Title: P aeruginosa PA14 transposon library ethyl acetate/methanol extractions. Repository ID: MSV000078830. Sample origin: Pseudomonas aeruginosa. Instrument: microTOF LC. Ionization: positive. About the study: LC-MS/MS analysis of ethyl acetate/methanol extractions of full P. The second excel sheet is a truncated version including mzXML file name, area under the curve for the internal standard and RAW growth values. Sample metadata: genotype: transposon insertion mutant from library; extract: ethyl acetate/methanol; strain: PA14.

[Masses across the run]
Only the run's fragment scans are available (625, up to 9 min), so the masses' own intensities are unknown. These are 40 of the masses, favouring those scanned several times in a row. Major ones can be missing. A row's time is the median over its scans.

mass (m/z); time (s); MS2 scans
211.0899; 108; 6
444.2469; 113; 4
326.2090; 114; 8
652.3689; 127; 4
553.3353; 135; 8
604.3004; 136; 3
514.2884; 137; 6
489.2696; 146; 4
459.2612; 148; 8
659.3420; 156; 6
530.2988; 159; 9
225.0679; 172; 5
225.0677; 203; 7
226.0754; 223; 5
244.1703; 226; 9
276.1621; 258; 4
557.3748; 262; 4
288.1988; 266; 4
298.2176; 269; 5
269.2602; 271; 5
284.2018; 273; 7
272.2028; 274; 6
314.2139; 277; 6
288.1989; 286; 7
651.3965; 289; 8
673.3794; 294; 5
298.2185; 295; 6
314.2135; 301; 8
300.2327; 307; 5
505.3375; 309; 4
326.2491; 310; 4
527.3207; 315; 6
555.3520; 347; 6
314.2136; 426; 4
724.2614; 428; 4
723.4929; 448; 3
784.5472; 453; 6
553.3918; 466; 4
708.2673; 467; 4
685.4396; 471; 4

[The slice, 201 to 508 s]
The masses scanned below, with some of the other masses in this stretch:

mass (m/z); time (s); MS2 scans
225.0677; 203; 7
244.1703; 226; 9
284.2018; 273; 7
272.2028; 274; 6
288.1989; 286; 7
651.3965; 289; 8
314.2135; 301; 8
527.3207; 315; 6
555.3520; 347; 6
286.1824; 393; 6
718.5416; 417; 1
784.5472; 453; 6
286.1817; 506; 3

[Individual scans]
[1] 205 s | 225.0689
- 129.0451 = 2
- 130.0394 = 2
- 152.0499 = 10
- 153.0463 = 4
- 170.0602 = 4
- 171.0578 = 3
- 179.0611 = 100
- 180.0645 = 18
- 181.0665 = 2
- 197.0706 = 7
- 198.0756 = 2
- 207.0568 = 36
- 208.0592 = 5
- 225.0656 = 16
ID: [M+H]+ of C13H8N2O2: phenazine-1-carboxylic acid, O=C(O)c1cccc2nc3ccccc3nc12. (p = 0.95).
Ranked candidates for C13H8N2O2 [M+H]+:
phenazine-1-carboxylic acid, O=C(O)c1cccc2nc3ccccc3nc12: 95%
other: 5%

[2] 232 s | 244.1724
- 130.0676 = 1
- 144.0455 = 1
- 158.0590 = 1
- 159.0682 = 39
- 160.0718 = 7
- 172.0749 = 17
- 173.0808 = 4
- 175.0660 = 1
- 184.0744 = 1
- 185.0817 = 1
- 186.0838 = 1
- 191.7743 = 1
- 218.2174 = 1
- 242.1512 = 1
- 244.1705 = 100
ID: [M+H]+ of C16H21NO: HHQ, CCCCCCCc1cc(=O)c2ccccc2[nH]1. (p = 0.99).
Ranked candidates for C16H21NO [M+H]+:
HHQ, CCCCCCCc1cc(=O)c2ccccc2[nH]1: 99%
other: 1%

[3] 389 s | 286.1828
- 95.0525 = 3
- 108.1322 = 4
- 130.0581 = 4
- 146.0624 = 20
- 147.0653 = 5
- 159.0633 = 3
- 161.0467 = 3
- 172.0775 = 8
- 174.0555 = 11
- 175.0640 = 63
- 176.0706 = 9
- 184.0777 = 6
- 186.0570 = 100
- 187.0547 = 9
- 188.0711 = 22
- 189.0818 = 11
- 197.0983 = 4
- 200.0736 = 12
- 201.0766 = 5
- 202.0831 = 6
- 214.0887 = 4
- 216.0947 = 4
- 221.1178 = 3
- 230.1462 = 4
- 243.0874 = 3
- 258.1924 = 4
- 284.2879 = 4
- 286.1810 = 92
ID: Likely formula C18H23NO2 ([M+H]+, ion C18H24NO2+). (p = 0.94)

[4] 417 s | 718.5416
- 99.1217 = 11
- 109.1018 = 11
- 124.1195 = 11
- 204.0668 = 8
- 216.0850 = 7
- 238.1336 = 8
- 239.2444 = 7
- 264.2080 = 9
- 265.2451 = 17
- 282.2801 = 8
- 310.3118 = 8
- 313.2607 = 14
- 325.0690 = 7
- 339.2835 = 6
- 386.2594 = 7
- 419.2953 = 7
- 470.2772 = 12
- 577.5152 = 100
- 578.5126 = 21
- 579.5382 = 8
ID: [M+H]+ of PE 34:1, C39H76NO8P. (p = 0.97)

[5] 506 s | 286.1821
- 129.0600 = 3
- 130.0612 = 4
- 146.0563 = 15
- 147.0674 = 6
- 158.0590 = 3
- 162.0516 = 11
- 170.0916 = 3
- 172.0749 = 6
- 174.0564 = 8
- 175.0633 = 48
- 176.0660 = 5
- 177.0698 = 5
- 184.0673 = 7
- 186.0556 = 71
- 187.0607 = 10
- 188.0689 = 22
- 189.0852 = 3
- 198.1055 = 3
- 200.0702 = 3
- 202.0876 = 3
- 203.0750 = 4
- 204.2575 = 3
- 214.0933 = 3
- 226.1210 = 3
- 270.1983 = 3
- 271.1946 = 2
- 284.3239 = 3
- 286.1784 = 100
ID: Likely formula C18H23NO2 ([M+H]+, ion C18H24NO2+). (p = 0.93)

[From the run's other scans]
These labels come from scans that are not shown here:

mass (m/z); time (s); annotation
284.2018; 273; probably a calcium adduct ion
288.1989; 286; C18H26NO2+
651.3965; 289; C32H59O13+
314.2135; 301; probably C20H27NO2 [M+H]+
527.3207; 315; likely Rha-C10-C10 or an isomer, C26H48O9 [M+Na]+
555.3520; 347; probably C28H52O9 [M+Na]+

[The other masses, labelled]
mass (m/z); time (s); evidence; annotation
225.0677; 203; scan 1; phenazine-1-carboxylic acid, C13H8N2O2 [M+H]+
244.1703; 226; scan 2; HHQ, C16H21NO [M+H]+
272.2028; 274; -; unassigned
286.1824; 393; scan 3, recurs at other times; probably C18H23NO2 [M+H]+ (perhaps background, or a peak's tail)
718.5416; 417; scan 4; PE 34:1, C39H76NO8P [M+H]+
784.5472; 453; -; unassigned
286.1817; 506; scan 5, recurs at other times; probably C18H23NO2 [M+H]+ (perhaps background, or a peak's tail)